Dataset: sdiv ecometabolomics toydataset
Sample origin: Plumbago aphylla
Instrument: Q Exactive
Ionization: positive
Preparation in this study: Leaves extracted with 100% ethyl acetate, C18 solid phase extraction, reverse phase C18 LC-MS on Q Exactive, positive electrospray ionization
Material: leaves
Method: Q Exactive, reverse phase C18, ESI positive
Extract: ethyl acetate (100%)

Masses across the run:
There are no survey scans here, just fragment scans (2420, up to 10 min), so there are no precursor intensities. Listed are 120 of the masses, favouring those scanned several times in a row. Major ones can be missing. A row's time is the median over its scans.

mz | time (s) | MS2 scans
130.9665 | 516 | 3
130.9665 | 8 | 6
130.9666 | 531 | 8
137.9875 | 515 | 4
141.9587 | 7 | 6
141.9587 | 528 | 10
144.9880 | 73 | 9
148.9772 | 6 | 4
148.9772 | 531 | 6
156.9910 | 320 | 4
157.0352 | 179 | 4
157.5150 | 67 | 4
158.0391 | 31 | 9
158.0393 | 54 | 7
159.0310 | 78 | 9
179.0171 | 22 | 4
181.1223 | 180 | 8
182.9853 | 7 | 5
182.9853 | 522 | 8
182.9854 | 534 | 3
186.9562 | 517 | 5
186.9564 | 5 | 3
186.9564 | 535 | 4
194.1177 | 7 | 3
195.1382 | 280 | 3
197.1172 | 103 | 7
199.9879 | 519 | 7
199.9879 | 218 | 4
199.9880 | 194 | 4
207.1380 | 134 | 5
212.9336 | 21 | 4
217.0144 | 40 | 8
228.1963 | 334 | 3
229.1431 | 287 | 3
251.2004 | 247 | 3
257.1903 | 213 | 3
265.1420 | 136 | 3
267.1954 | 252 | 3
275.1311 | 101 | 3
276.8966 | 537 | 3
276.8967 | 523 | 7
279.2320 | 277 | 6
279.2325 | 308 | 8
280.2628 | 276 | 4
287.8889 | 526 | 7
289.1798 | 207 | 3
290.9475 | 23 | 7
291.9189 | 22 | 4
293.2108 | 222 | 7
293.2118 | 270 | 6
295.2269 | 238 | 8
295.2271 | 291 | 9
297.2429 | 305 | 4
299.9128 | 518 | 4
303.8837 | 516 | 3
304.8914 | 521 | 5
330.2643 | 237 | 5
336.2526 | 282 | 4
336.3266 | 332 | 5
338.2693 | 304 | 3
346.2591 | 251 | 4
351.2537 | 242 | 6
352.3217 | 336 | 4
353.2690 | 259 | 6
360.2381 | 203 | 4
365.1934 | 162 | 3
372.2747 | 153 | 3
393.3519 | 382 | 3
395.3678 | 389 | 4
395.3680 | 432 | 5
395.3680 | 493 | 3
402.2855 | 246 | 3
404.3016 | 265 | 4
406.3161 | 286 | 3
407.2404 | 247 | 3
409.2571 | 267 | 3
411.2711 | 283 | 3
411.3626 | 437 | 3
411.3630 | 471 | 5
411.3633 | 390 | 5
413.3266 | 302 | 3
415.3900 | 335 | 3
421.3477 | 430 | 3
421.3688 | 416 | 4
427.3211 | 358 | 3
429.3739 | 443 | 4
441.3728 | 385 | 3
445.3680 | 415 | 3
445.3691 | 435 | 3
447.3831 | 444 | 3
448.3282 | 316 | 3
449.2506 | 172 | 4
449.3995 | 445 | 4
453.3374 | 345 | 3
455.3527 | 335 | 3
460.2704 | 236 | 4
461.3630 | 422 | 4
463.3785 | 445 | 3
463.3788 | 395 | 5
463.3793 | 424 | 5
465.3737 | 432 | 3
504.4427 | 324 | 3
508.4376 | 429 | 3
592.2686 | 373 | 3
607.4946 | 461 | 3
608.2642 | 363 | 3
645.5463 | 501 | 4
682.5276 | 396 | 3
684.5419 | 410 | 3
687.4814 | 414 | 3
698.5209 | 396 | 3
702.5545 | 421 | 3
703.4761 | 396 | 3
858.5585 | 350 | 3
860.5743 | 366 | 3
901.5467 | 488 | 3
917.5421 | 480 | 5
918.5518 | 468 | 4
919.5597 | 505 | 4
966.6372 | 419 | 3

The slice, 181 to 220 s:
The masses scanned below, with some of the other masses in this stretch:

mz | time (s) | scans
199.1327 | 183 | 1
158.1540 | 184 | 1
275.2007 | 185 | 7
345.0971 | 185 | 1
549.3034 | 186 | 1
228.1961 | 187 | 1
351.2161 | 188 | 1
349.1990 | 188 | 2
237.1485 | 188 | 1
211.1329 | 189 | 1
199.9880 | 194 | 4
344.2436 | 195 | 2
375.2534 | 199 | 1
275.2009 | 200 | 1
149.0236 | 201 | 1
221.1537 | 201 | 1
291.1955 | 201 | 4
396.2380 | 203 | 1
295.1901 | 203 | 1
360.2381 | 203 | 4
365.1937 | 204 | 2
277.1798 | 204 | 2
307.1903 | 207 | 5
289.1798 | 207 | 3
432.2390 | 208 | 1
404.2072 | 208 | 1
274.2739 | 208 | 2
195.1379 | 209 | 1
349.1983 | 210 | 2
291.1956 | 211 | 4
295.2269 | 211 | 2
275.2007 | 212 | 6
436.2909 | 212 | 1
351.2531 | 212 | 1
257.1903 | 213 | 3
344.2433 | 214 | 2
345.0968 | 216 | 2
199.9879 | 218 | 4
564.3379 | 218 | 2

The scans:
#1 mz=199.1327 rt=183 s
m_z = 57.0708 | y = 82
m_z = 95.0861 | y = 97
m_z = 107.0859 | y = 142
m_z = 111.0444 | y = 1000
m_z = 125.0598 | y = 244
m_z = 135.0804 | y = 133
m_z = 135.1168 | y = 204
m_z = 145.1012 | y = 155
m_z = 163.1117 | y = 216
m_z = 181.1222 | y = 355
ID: The ion is C11H19O3+. Confidence 1.00.
Annotated peaks: 181.1222 C11H17O2+; 163.1117 C11H15O+; 145.1012 C11H13+; 135.1168 C10H15+; 135.0804 C9H11O+; 125.0598 C7H9O2+; 111.0444 C6H7O2+; 107.0859 C8H11+; 95.0861 C7H11+; 57.0708 C4H9+

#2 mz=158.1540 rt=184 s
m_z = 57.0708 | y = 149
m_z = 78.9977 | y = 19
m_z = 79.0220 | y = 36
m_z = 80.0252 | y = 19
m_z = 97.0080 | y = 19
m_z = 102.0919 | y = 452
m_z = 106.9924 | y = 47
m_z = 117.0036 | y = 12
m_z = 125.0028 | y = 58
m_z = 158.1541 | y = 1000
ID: C9H20NO+; most likely C9H19NO as [M+H]+. No structure assigned. Confidence 0.94.
Annotated peaks: 158.1541 C9H20NO+ (precursor); 102.0919 C5H12NO+; 57.0708 C4H9+

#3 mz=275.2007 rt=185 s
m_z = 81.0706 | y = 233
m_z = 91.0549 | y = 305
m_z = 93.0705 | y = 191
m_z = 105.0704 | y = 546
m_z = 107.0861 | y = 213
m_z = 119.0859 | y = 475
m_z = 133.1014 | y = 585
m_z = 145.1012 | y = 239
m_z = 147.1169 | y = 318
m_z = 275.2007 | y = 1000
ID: The ion is C18H27O2+. Confidence 1.00. Likely class: Fatty Acyls.
Annotated peaks: 275.2007 C18H27O2+ (precursor); 147.1169 C11H15+; 145.1012 C11H13+; 119.0859 C9H11+; 107.0861 C8H11+; 105.0704 C8H9+; 93.0705 C7H9+; 91.0549 C7H7+; 81.0706 C6H9+

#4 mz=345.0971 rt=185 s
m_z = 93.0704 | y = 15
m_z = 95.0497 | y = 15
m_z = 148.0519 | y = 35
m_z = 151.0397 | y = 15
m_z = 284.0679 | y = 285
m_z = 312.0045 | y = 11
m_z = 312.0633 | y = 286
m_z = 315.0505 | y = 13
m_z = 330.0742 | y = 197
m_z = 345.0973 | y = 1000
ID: C18H17O7+; most likely C18H16O7 as [M+H]+. No structure assigned. Confidence 0.96. Likely class: Flavonoids.
Annotated peaks: 345.0973 C18H17O7+ (precursor); 330.0742 C17H14O7+•; 315.0505 C16H11O7+; 312.0633 C17H12O6+•; 284.0679 C16H12O5+•; 151.0397 C8H7O3+; 148.0519 C9H8O2+•; 95.0497 C6H7O+; 93.0704 C7H9+
Possible structures for C18H16O7 [M+H]+ (probability): Cirsilineol, COc1cc(-c2cc(=O)c3c(O)c(OC)c(OC)cc3o2)ccc1O, p=0.50; Eupatorin, COc1ccc(-c2cc(=O)c3c(O)c(OC)c(OC)cc3o2)cc1O, p=0.31; other, p=0.19

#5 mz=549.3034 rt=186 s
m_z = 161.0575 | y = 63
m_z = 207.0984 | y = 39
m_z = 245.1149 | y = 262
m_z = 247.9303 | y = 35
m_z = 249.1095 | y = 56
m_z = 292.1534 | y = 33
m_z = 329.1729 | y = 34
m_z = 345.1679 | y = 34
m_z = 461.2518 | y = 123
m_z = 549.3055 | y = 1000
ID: Best ion formula, uncertain: C28H46NaO9+. Confidence 0.55.
Annotated peaks: 549.3055 C28H46NaO9+ (precursor); 461.2518 C24H38NaO7+; 345.1679 C18H26NaO5+; 329.1729 C18H26NaO4+; 249.1095 C12H18NaO4+; 245.1149 C13H18NaO3+; 161.0575 C8H10NaO2+
Possible structures for C28H46O9 [M+Na]+ (probability): simplexin H, CCCC(=O)OC1(C)CCC(OC(C)=O)C(C)(O)CC2OC1C1C(C(C)C)C(O)CC(C)(OC(C)=O)C21, p=0.13; other, p=0.87

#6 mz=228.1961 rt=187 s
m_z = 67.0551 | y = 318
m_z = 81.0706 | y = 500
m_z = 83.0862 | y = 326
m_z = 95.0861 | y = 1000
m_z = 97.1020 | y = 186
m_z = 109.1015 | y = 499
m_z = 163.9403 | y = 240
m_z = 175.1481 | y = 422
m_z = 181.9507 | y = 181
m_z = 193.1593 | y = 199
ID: The ion is C13H26NO2+. Confidence 1.00.
Annotated peaks: 193.1593 C13H21O+; 175.1481 C13H19+; 109.1015 C8H13+; 97.1020 C7H13+; 95.0861 C7H11+; 83.0862 C6H11+; 81.0706 C6H9+; 67.0551 C5H7+

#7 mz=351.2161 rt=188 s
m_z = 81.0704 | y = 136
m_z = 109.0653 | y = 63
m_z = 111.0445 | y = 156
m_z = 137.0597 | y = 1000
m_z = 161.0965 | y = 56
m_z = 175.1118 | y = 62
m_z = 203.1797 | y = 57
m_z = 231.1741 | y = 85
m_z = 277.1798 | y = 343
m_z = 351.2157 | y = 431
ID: The ion is C20H31O5+. Confidence 0.99.
Annotated peaks: 351.2157 C20H31O5+ (precursor); 277.1798 C17H25O3+; 231.1741 C16H23O+; 203.1797 C15H23+; 175.1118 C12H15O+; 161.0965 C11H13O+; 137.0597 C8H9O2+; 111.0445 C6H7O2+; 109.0653 C7H9O+; 81.0704 C6H9+

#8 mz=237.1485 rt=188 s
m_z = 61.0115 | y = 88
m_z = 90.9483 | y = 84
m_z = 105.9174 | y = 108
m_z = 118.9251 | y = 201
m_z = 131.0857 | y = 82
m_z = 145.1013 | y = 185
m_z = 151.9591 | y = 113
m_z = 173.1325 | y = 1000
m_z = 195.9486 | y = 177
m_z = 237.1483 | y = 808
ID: C14H21O3+; most likely C14H20O3 as [M+H]+. No structure assigned. Confidence 0.72.
Annotated peaks: 237.1483 C14H21O3+ (precursor); 173.1325 C13H17+; 145.1013 C11H13+; 131.0857 C10H11+

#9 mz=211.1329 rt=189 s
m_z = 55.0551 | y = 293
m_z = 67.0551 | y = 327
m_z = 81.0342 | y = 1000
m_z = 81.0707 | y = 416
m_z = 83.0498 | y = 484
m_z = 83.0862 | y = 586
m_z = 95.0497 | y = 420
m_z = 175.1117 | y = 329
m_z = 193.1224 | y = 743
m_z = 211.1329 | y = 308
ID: The ion is C12H19O3+. Confidence 1.00.
Annotated peaks: 211.1329 C12H19O3+ (precursor); 193.1224 C12H17O2+; 175.1117 C12H15O+; 95.0497 C6H7O+; 83.0862 C6H11+; 83.0498 C5H7O+; 81.0707 C6H9+; 81.0342 C5H5O+; 67.0551 C5H7+; 55.0551 C4H7+
Possible structures for C12H18O3 [M+H]+ (probability): 2-furan-octanoic acid, O=C(O)CCCCCCCc1ccco1, p=0.29; other, p=0.71

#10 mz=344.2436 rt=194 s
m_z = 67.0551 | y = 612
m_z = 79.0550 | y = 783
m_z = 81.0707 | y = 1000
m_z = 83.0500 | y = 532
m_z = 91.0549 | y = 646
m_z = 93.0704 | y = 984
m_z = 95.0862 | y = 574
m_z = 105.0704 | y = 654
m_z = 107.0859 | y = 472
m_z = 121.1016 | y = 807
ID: C18H34NO5+; most likely C18H30O5 as [M+NH4]+. No structure assigned. Confidence 0.97.
Annotated peaks: 121.1016 C9H13+; 107.0859 C8H11+; 105.0704 C8H9+; 95.0862 C7H11+; 93.0704 C7H9+; 91.0549 C7H7+; 83.0500 C5H7O+; 81.0707 C6H9+; 79.0550 C6H7+; 67.0551 C5H7+

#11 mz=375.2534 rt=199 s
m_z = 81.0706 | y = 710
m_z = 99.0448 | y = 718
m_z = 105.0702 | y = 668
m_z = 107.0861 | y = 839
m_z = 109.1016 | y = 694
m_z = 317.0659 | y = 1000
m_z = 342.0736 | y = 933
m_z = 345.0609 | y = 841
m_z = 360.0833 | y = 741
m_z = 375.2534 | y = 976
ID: Best ion formula, uncertain: C23H35O4+. Confidence 0.84.
Annotated peaks: 375.2534 C23H35O4+ (precursor); 109.1016 C8H13+; 107.0861 C8H11+; 105.0702 C8H9+; 99.0448 C5H7O2+; 81.0706 C6H9+

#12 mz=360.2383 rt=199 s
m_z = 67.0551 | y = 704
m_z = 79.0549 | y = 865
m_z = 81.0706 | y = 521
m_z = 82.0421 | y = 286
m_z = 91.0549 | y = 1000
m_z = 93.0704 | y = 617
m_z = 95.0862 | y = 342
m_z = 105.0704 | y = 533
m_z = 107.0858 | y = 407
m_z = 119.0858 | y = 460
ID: C18H34NO6+; most likely C18H30O6 as [M+NH4]+. No structure assigned. Confidence 0.97.
Annotated peaks: 119.0858 C9H11+; 107.0858 C8H11+; 105.0704 C8H9+; 95.0862 C7H11+; 93.0704 C7H9+; 91.0549 C7H7+; 81.0706 C6H9+; 79.0549 C6H7+; 67.0551 C5H7+

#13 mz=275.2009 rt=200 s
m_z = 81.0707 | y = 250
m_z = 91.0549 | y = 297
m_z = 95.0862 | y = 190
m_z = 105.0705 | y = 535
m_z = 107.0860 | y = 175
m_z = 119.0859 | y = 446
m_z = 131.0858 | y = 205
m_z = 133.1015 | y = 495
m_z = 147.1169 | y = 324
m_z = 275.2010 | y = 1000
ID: The ion is C18H27O2+. Confidence 1.00.
Annotated peaks: 275.2010 C18H27O2+ (precursor); 147.1169 C11H15+; 131.0858 C10H11+; 119.0859 C9H11+; 107.0860 C8H11+; 105.0705 C8H9+; 95.0862 C7H11+; 91.0549 C7H7+; 81.0707 C6H9+

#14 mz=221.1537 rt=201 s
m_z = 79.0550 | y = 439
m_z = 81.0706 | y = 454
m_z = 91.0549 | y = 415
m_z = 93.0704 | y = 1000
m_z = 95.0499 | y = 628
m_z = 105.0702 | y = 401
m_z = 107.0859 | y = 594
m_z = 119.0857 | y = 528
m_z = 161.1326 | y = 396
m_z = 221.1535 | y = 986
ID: The ion is C14H21O2+. Confidence 1.00.
Annotated peaks: 221.1535 C14H21O2+ (precursor); 161.1326 C12H17+; 119.0857 C9H11+; 107.0859 C8H11+; 105.0702 C8H9+; 95.0499 C6H7O+; 93.0704 C7H9+; 91.0549 C7H7+; 81.0706 C6H9+; 79.0550 C6H7+

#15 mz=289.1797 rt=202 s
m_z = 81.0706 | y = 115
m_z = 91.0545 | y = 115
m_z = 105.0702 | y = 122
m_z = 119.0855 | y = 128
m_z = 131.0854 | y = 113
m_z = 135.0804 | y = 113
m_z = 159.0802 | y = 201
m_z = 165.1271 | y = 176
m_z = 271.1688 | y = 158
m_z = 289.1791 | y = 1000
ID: The ion is C18H25O3+. Confidence 1.00.
Annotated peaks: 289.1791 C18H25O3+ (precursor); 271.1688 C18H23O2+; 165.1271 C11H17O+; 159.0802 C11H11O+; 135.0804 C9H11O+; 131.0854 C10H11+; 119.0855 C9H11+; 105.0702 C8H9+; 91.0545 C7H7+; 81.0706 C6H9+

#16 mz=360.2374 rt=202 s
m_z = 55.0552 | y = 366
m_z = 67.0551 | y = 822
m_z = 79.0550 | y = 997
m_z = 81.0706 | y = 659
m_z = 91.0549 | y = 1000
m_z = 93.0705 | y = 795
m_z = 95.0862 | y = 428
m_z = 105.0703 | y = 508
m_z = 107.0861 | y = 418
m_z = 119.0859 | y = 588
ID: C18H34NO6+; most likely C18H30O6 as [M+NH4]+. No structure assigned. Confidence 0.98.
Annotated peaks: 119.0859 C9H11+; 107.0861 C8H11+; 105.0703 C8H9+; 95.0862 C7H11+; 93.0705 C7H9+; 91.0549 C7H7+; 81.0706 C6H9+; 79.0550 C6H7+; 67.0551 C5H7+; 55.0552 C4H7+

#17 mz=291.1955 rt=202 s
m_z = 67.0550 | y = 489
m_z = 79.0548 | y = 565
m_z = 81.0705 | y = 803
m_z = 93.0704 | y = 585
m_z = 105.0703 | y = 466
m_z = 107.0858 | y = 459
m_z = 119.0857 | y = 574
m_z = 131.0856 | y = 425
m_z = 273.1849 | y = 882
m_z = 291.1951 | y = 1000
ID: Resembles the [M+H-H2O]+ spectrum of FA 18:4;O (m/z 275.2006); the precursor differs by +O. 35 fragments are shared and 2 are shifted. Ion formula C18H27O3+. Reads as an extra oxygen (hydroxylated or oxidized form). The formula is firmer than the structure.
Annotated peaks: 291.1951 C18H27O3+ (precursor); 273.1849 C18H25O2+; 131.0856 C10H11+; 119.0857 C9H11+; 107.0858 C8H11+; 105.0703 C8H9+; 93.0704 C7H9+; 81.0705 C6H9+; 79.0548 C6H7+; 67.0550 C5H7+

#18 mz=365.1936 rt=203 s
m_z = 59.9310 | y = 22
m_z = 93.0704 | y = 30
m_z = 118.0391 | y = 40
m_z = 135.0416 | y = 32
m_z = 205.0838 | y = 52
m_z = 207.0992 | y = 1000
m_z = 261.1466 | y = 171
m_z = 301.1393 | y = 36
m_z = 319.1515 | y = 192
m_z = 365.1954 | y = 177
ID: Elutes with scan 12, and together they fit one molecule, C18H30O6, as [M+NH4]+ there and [M+Na]+ here. That would make the ion C18H30NaO6+.
Annotated peaks: 365.1954 C18H30NaO6+ (precursor); 319.1515 C16H24NaO5+; 261.1466 C14H22NaO3+; 207.0992 C10H16NaO3+; 205.0838 C10H14NaO3+

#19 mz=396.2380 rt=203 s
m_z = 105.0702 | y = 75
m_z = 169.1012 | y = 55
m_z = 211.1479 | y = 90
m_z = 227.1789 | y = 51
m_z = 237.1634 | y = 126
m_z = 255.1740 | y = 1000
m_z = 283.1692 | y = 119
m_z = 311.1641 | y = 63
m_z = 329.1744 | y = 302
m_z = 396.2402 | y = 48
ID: C21H34NO6+; most likely C21H30O6 as [M+NH4]+. No structure assigned. Confidence 0.91.
Annotated peaks: 396.2402 C21H34NO6+ (precursor); 329.1744 C20H25O4+; 311.1641 C20H23O3+; 283.1692 C19H23O2+; 255.1740 C18H23O+; 237.1634 C18H21+; 227.1789 C17H23+; 211.1479 C16H19+; 169.1012 C13H13+; 105.0702 C8H9+

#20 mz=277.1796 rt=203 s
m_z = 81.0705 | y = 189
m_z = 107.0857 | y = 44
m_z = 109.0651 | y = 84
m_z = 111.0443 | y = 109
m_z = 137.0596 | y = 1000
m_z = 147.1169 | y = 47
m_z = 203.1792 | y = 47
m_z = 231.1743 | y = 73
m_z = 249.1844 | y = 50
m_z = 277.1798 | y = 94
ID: The ion is C17H25O3+. Confidence 1.00.
Annotated peaks: 277.1798 C17H25O3+ (precursor); 249.1844 C16H25O2+; 231.1743 C16H23O+; 203.1792 C15H23+; 147.1169 C11H15+; 137.0596 C8H9O2+; 111.0443 C6H7O2+; 109.0651 C7H9O+; 107.0857 C8H11+; 81.0705 C6H9+

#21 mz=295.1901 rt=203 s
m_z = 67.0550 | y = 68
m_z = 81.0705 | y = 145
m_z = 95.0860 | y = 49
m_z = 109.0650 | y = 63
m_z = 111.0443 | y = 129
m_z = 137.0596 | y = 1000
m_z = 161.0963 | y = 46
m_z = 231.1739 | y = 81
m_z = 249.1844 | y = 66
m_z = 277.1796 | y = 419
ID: The ion is C17H27O4+. Confidence 0.99.
Annotated peaks: 277.1796 C17H25O3+; 249.1844 C16H25O2+; 231.1739 C16H23O+; 161.0963 C11H13O+; 137.0596 C8H9O2+; 111.0443 C6H7O2+; 109.0650 C7H9O+; 95.0860 C7H11+; 81.0705 C6H9+; 67.0550 C5H7+

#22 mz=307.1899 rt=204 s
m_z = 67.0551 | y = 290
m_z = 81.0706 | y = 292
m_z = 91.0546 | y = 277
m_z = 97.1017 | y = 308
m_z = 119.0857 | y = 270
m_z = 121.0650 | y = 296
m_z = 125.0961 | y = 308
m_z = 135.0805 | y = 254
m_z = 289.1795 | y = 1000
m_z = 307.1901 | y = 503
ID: Elutes with scan 12, and the two masses fit one molecule, C18H30O6, as [M+NH4]+ there and [M+H-2H2O]+ here. Without that clue: A weak lead: FA 18:5;O2, C18H26O4, [M+H]+. Confidence 0.68.
Annotated peaks: 307.1901 C18H27O4+ (precursor); 289.1795 C18H25O3+; 135.0805 C9H11O+; 125.0961 C8H13O+; 121.0650 C8H9O+; 119.0857 C9H11+; 97.1017 C7H13+; 91.0546 C7H7+; 81.0706 C6H9+; 67.0551 C5H7+

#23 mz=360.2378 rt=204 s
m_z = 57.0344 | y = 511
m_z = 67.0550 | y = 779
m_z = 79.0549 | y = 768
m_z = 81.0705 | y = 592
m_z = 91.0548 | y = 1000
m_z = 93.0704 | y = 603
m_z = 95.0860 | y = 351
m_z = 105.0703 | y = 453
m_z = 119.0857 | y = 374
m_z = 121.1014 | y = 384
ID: C18H34NO6+; most likely C18H30O6 as [M+NH4]+. No structure assigned. Confidence 0.98.
Annotated peaks: 121.1014 C9H13+; 119.0857 C9H11+; 105.0703 C8H9+; 95.0860 C7H11+; 93.0704 C7H9+; 91.0548 C7H7+; 81.0705 C6H9+; 79.0549 C6H7+; 67.0550 C5H7+; 57.0344 C3H5O+

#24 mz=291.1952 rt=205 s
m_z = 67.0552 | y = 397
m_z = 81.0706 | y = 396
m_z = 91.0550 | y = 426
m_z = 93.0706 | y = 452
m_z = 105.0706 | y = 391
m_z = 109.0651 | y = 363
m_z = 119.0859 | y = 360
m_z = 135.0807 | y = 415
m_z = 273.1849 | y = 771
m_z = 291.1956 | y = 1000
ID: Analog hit: FA 18:2;O3 | [M+H-2H2O]+ | delta -2.0157 | -H2. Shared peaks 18, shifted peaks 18. Ion formula C18H27O3+. The formula is firmer than the structure.
Annotated peaks: 291.1956 C18H27O3+ (precursor); 273.1849 C18H25O2+; 135.0807 C9H11O+; 119.0859 C9H11+; 109.0651 C7H9O+; 105.0706 C8H9+; 93.0706 C7H9+; 91.0550 C7H7+; 81.0706 C6H9+; 67.0552 C5H7+

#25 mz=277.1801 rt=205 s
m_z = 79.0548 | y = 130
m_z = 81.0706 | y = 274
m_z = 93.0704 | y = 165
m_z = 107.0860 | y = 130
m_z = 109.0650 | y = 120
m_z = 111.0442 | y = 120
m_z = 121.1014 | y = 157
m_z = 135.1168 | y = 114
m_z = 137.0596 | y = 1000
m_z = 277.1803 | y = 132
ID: The ion is C17H25O3+. Confidence 1.00.
Annotated peaks: 277.1803 C17H25O3+ (precursor); 137.0596 C8H9O2+; 135.1168 C10H15+; 121.1014 C9H13+; 111.0442 C6H7O2+; 109.0650 C7H9O+; 107.0860 C8H11+; 93.0704 C7H9+; 81.0706 C6H9+; 79.0548 C6H7+

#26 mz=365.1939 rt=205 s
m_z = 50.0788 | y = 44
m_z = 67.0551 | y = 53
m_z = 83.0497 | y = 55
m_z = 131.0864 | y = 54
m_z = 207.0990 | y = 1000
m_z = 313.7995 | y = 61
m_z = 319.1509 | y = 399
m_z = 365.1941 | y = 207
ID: Appears at about the same time as scan 12, and together they fit one molecule, C18H30O6, as [M+NH4]+ there and [M+Na]+ here. That would make the ion C18H30NaO6+.
Annotated peaks: 365.1941 C18H30NaO6+ (precursor); 319.1509 C16H24NaO5+; 207.0990 C10H16NaO3+; 131.0864 C10H11+; 83.0497 C5H7O+; 67.0551 C5H7+

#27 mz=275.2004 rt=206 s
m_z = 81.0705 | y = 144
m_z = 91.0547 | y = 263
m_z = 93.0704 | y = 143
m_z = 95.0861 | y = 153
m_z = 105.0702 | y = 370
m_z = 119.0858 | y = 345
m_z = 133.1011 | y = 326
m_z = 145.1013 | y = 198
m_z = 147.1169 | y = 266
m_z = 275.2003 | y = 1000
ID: C18H28O3, seen as [M+H-H2O]+: FA 18:4;O. Class: fatty acid.
Annotated peaks: 275.2003 C18H27O2+ (precursor); 147.1169 C11H15+; 145.1013 C11H13+; 119.0858 C9H11+; 105.0702 C8H9+; 95.0861 C7H11+; 93.0704 C7H9+; 91.0547 C7H7+; 81.0705 C6H9+

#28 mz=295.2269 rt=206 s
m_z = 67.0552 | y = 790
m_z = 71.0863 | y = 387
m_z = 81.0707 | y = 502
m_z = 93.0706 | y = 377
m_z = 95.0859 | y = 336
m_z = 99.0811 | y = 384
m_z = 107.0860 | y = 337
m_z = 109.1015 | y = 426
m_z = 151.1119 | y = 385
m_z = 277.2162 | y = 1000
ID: The ion is C18H31O3+. Confidence 1.00.
Annotated peaks: 277.2162 C18H29O2+; 151.1119 C10H15O+; 109.1015 C8H13+; 107.0860 C8H11+; 99.0811 C6H11O+; 95.0859 C7H11+; 93.0706 C7H9+; 81.0707 C6H9+; 71.0863 C5H11+; 67.0552 C5H7+

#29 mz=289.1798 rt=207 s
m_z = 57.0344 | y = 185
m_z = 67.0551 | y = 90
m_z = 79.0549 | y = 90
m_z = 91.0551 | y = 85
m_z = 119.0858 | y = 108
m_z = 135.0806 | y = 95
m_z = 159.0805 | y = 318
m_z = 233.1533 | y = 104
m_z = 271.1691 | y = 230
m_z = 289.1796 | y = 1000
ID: Appears at about the same time as scan 22, and the two masses fit one molecule, C18H26O4, as [M+H]+ there and [M+H-H2O]+ here. That would make the ion C18H25O3+.
Annotated peaks: 289.1796 C18H25O3+ (precursor); 271.1691 C18H23O2+; 233.1533 C15H21O2+; 159.0805 C11H11O+; 135.0806 C9H11O+; 119.0858 C9H11+; 91.0551 C7H7+; 79.0549 C6H7+; 67.0551 C5H7+; 57.0344 C3H5O+

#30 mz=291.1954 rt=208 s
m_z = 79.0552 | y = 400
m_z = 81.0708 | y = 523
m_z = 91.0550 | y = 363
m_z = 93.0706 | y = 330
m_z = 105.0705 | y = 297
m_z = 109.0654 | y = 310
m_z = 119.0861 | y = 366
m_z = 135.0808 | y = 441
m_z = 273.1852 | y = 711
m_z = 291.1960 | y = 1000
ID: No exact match. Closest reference: FA 18:3;O2 ([M+H-H2O]+ 293.2111), shifted by -2.0157 (-H2). (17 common, 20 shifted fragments) Ion formula C18H27O3+. The link is tentative.
Annotated peaks: 291.1960 C18H27O3+ (precursor); 273.1852 C18H25O2+; 135.0808 C9H11O+; 119.0861 C9H11+; 109.0654 C7H9O+; 105.0705 C8H9+; 93.0706 C7H9+; 91.0550 C7H7+; 81.0708 C6H9+; 79.0552 C6H7+

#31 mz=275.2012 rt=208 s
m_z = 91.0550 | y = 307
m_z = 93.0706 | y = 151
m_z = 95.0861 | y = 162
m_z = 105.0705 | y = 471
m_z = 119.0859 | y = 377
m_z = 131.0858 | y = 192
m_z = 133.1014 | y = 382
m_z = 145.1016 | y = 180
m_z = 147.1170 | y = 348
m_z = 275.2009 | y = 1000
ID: The ion is C18H27O2+. Confidence 1.00.
Annotated peaks: 275.2009 C18H27O2+ (precursor); 147.1170 C11H15+; 145.1016 C11H13+; 131.0858 C10H11+; 119.0859 C9H11+; 105.0705 C8H9+; 95.0861 C7H11+; 93.0706 C7H9+; 91.0550 C7H7+

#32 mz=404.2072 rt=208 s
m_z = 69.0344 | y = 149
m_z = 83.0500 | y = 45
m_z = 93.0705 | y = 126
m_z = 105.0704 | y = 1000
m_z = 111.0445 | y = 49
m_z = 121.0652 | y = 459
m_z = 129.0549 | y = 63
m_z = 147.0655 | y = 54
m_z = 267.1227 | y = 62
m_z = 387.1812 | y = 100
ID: C22H30NO6+; most likely C22H26O6 as [M+NH4]+. No structure assigned. Confidence 0.98.
Annotated peaks: 387.1812 C22H27O6+; 267.1227 C14H19O5+; 147.0655 C6H11O4+; 129.0549 C6H9O3+; 121.0652 C8H9O+; 111.0445 C6H7O2+; 105.0704 C8H9+; 93.0705 C7H9+; 83.0500 C5H7O+; 69.0344 C4H5O+
Possible structures for C22H26O6 [M+NH4]+ (probability): Cc1ccc(C2OC3COC(c4ccc(C)cc4)OC3C(C(O)CO)O2)cc1, p=0.47; Cc1ccc(C2OCC(C(O)C(O)C3COC(c4ccc(C)cc4)O3)O2)cc1, p=0.09; Cc1ccccc1C1OC2COC(c3ccccc3C)OC2C(C(O)CO)O1, p=0.04; Cc1ccc(C2OCC(C3OC(c4ccc(C)cc4)OC3C(O)CO)O2)cc1, p=0.03; other, p=0.37

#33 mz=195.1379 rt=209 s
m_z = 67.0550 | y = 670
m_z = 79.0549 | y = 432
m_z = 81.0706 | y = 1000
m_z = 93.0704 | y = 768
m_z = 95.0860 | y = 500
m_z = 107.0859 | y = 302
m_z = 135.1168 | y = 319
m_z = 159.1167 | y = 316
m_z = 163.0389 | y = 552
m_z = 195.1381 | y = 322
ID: The ion is C12H19O2+. Confidence 1.00.
Annotated peaks: 195.1381 C12H19O2+ (precursor); 159.1167 C12H15+; 135.1168 C10H15+; 107.0859 C8H11+; 95.0860 C7H11+; 93.0704 C7H9+; 81.0706 C6H9+; 79.0549 C6H7+; 67.0550 C5H7+

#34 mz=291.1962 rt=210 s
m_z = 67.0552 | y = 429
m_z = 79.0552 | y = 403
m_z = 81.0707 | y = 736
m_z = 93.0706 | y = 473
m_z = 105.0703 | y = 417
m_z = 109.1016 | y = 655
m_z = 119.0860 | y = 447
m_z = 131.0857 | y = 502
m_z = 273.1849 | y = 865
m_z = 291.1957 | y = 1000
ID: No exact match. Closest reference: FA 18:2;O3 ([M+H-2H2O]+ 293.2111), shifted by -2.0157 (-H2). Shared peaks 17, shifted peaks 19. That gives C18H27O3+. The formula is firmer than the structure.
Annotated peaks: 291.1957 C18H27O3+ (precursor); 273.1849 C18H25O2+; 131.0857 C10H11+; 119.0860 C9H11+; 109.1016 C8H13+; 105.0703 C8H9+; 93.0706 C7H9+; 81.0707 C6H9+; 79.0552 C6H7+; 67.0552 C5H7+

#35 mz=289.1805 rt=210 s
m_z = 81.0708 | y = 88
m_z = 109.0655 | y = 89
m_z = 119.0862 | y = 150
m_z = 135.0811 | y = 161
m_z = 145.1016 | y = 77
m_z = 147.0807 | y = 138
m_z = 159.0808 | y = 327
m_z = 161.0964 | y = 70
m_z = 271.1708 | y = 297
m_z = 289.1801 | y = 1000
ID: Comes out with scan 22, and the two masses fit one molecule, C18H26O4, as [M+H]+ there and [M+H-H2O]+ here. That would make the ion C18H25O3+.
Annotated peaks: 289.1801 C18H25O3+ (precursor); 271.1708 C18H23O2+; 161.0964 C11H13O+; 159.0808 C11H11O+; 147.0807 C10H11O+; 145.1016 C11H13+; 135.0811 C9H11O+; 119.0862 C9H11+; 109.0655 C7H9O+; 81.0708 C6H9+

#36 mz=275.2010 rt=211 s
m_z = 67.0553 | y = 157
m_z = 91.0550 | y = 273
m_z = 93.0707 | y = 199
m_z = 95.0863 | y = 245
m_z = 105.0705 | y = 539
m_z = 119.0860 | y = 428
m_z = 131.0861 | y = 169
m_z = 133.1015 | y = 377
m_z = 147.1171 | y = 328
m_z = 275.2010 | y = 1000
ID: The ion is C18H27O2+. Confidence 1.00. Likely class: Fatty Acyls.
Annotated peaks: 275.2010 C18H27O2+ (precursor); 147.1171 C11H15+; 131.0861 C10H11+; 119.0860 C9H11+; 105.0705 C8H9+; 95.0863 C7H11+; 93.0707 C7H9+; 91.0550 C7H7+; 67.0553 C5H7+

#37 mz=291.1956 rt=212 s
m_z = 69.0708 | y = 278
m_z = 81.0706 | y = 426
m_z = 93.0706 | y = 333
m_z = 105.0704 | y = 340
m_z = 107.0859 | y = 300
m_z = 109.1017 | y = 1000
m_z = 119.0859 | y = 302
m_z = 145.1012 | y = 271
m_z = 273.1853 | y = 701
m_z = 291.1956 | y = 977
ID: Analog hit: FA 18:4;O | [M+H]+ | delta -2.0157 | -H2. (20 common, 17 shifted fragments) So [M+H]+ of C18H26O3. Suggests two fewer hydrogens (one more ring or double bond). Treat the relationship as a lead only.
Annotated peaks: 291.1956 C18H27O3+ (precursor); 273.1853 C18H25O2+; 145.1012 C11H13+; 119.0859 C9H11+; 109.1017 C8H13+; 107.0859 C8H11+; 105.0704 C8H9+; 93.0706 C7H9+; 81.0706 C6H9+; 69.0708 C5H9+

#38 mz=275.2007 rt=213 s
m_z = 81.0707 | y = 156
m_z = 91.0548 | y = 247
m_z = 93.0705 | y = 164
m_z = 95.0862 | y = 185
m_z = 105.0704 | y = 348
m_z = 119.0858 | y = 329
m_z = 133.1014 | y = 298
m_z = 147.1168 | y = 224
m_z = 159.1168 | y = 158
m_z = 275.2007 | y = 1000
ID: The ion is C18H27O2+. Confidence 1.00.
Annotated peaks: 275.2007 C18H27O2+ (precursor); 159.1168 C12H15+; 147.1168 C11H15+; 119.0858 C9H11+; 105.0704 C8H9+; 95.0862 C7H11+; 93.0705 C7H9+; 91.0548 C7H7+; 81.0707 C6H9+

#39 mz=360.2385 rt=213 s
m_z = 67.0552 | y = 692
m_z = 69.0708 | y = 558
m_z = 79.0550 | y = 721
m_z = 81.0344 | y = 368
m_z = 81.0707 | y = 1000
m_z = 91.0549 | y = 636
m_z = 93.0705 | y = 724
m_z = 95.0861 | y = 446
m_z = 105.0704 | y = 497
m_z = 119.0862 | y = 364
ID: C18H34NO6+; most likely C18H30O6 as [M+NH4]+. No structure assigned. Confidence 0.97.
Annotated peaks: 119.0862 C9H11+; 105.0704 C8H9+; 95.0861 C7H11+; 93.0705 C7H9+; 91.0549 C7H7+; 81.0707 C6H9+; 81.0344 C5H5O+; 79.0550 C6H7+; 69.0708 C5H9+; 67.0552 C5H7+

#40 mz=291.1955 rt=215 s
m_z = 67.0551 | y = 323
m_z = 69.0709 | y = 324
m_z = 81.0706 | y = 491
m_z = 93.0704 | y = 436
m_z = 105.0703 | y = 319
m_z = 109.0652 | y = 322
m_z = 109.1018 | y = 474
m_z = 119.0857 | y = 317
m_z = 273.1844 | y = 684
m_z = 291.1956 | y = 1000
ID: The ion is C18H27O3+. Confidence 1.00.
Annotated peaks: 291.1956 C18H27O3+ (precursor); 273.1844 C18H25O2+; 119.0857 C9H11+; 109.1018 C8H13+; 109.0652 C7H9O+; 105.0703 C8H9+; 93.0704 C7H9+; 81.0706 C6H9+; 69.0709 C5H9+; 67.0551 C5H7+

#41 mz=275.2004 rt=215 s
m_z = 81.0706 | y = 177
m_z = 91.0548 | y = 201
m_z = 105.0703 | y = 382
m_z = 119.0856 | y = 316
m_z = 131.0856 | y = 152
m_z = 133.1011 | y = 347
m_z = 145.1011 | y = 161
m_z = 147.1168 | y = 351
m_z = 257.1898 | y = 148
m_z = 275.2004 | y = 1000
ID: The ion is C18H27O2+. Confidence 1.00. Likely class: Fatty Acyls.
Annotated peaks: 275.2004 C18H27O2+ (precursor); 257.1898 C18H25O+; 147.1168 C11H15+; 145.1011 C11H13+; 131.0856 C10H11+; 119.0856 C9H11+; 105.0703 C8H9+; 91.0548 C7H7+; 81.0706 C6H9+

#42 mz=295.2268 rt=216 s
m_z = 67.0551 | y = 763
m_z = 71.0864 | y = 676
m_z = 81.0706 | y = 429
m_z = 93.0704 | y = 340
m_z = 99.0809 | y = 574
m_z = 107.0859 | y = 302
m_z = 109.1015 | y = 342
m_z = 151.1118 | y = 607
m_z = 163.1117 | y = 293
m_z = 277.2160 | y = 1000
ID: The ion is C18H31O3+. Confidence 1.00.
Annotated peaks: 277.2160 C18H29O2+; 163.1117 C11H15O+; 151.1118 C10H15O+; 109.1015 C8H13+; 107.0859 C8H11+; 99.0809 C6H11O+; 93.0704 C7H9+; 81.0706 C6H9+; 71.0864 C5H11+; 67.0551 C5H7+

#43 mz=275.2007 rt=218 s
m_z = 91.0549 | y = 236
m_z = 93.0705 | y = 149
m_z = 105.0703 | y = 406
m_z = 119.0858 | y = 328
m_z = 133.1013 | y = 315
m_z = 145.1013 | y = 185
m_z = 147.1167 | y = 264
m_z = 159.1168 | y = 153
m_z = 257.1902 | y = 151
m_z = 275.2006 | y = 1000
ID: The ion is C18H27O2+. Confidence 1.00.
Annotated peaks: 275.2006 C18H27O2+ (precursor); 257.1902 C18H25O+; 159.1168 C12H15+; 147.1167 C11H15+; 145.1013 C11H13+; 119.0858 C9H11+; 105.0703 C8H9+; 93.0705 C7H9+; 91.0549 C7H7+

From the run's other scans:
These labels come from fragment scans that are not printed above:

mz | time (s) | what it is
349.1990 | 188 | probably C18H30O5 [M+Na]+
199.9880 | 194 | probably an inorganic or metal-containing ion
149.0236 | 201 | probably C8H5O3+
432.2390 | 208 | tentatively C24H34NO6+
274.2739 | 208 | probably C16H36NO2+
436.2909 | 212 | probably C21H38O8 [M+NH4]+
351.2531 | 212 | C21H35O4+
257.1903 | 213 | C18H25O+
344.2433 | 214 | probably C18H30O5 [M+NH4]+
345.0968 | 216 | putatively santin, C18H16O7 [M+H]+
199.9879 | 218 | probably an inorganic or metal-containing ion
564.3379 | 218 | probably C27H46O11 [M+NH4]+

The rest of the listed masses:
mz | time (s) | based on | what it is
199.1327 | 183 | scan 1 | C11H19O3+
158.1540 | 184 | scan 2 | probably C9H19NO [M+H]+
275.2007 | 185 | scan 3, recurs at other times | C18H27O2+ (perhaps background, or a peak's tail)
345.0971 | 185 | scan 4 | probably C18H16O7 [M+H]+
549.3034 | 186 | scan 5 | tentatively C28H46NaO9+
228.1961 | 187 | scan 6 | C13H26NO2+
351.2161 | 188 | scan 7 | C20H31O5+
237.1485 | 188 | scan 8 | probably C14H20O3 [M+H]+
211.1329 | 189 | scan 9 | C12H19O3+
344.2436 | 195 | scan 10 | probably C18H30O5 [M+NH4]+
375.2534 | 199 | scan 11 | tentatively C23H35O4+
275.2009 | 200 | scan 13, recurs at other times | C18H27O2+ (perhaps background, or a peak's tail)
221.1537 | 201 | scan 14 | C14H21O2+
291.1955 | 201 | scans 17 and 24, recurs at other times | C18H27O3+ (perhaps background, or a peak's tail)
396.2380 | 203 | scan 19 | probably C21H30O6 [M+NH4]+
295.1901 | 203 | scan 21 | C17H27O4+
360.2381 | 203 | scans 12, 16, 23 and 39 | probably C18H30O6 [M+NH4]+
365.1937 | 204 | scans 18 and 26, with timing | probably [M+Na]+ of the molecule that gives 360.2381 (C18H30O6)
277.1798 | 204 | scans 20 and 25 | C17H25O3+
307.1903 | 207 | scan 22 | tentatively FA 18:5;O2, C18H26O4 [M+H]+
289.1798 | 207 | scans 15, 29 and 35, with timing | probably [M+H-H2O]+ of the molecule that gives 307.1903 (tentatively FA 18:5;O2)
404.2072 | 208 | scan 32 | probably C22H26O6 [M+NH4]+
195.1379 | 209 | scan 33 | C12H19O2+
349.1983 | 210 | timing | probably [M+Na]+ of the molecule that gives 344.2433 (C18H30O5)
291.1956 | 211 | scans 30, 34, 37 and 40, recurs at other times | probably C18H26O3 [M+H]+ (perhaps background, or a peak's tail)
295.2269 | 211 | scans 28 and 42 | C18H31O3+
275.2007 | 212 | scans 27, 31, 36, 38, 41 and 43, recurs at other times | putatively FA 18:4;O, C18H28O3 [M+H-H2O]+ (perhaps background, or a peak's tail)

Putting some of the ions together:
- At 203 s, 2 masses probably come from one molecule, C18H30O6: 360.2381 [M+NH4]+ and 365.1937 [M+Na]+.
- At 207 s, 2 masses probably come from one molecule, tentatively FA 18:5;O2 (C18H26O4): 307.1903 [M+H]+ and 289.1798 [M+H-H2O]+.
- At 214 s, 2 masses probably come from one molecule, C18H30O5: 344.2433 [M+NH4]+ and 349.1983 [M+Na]+.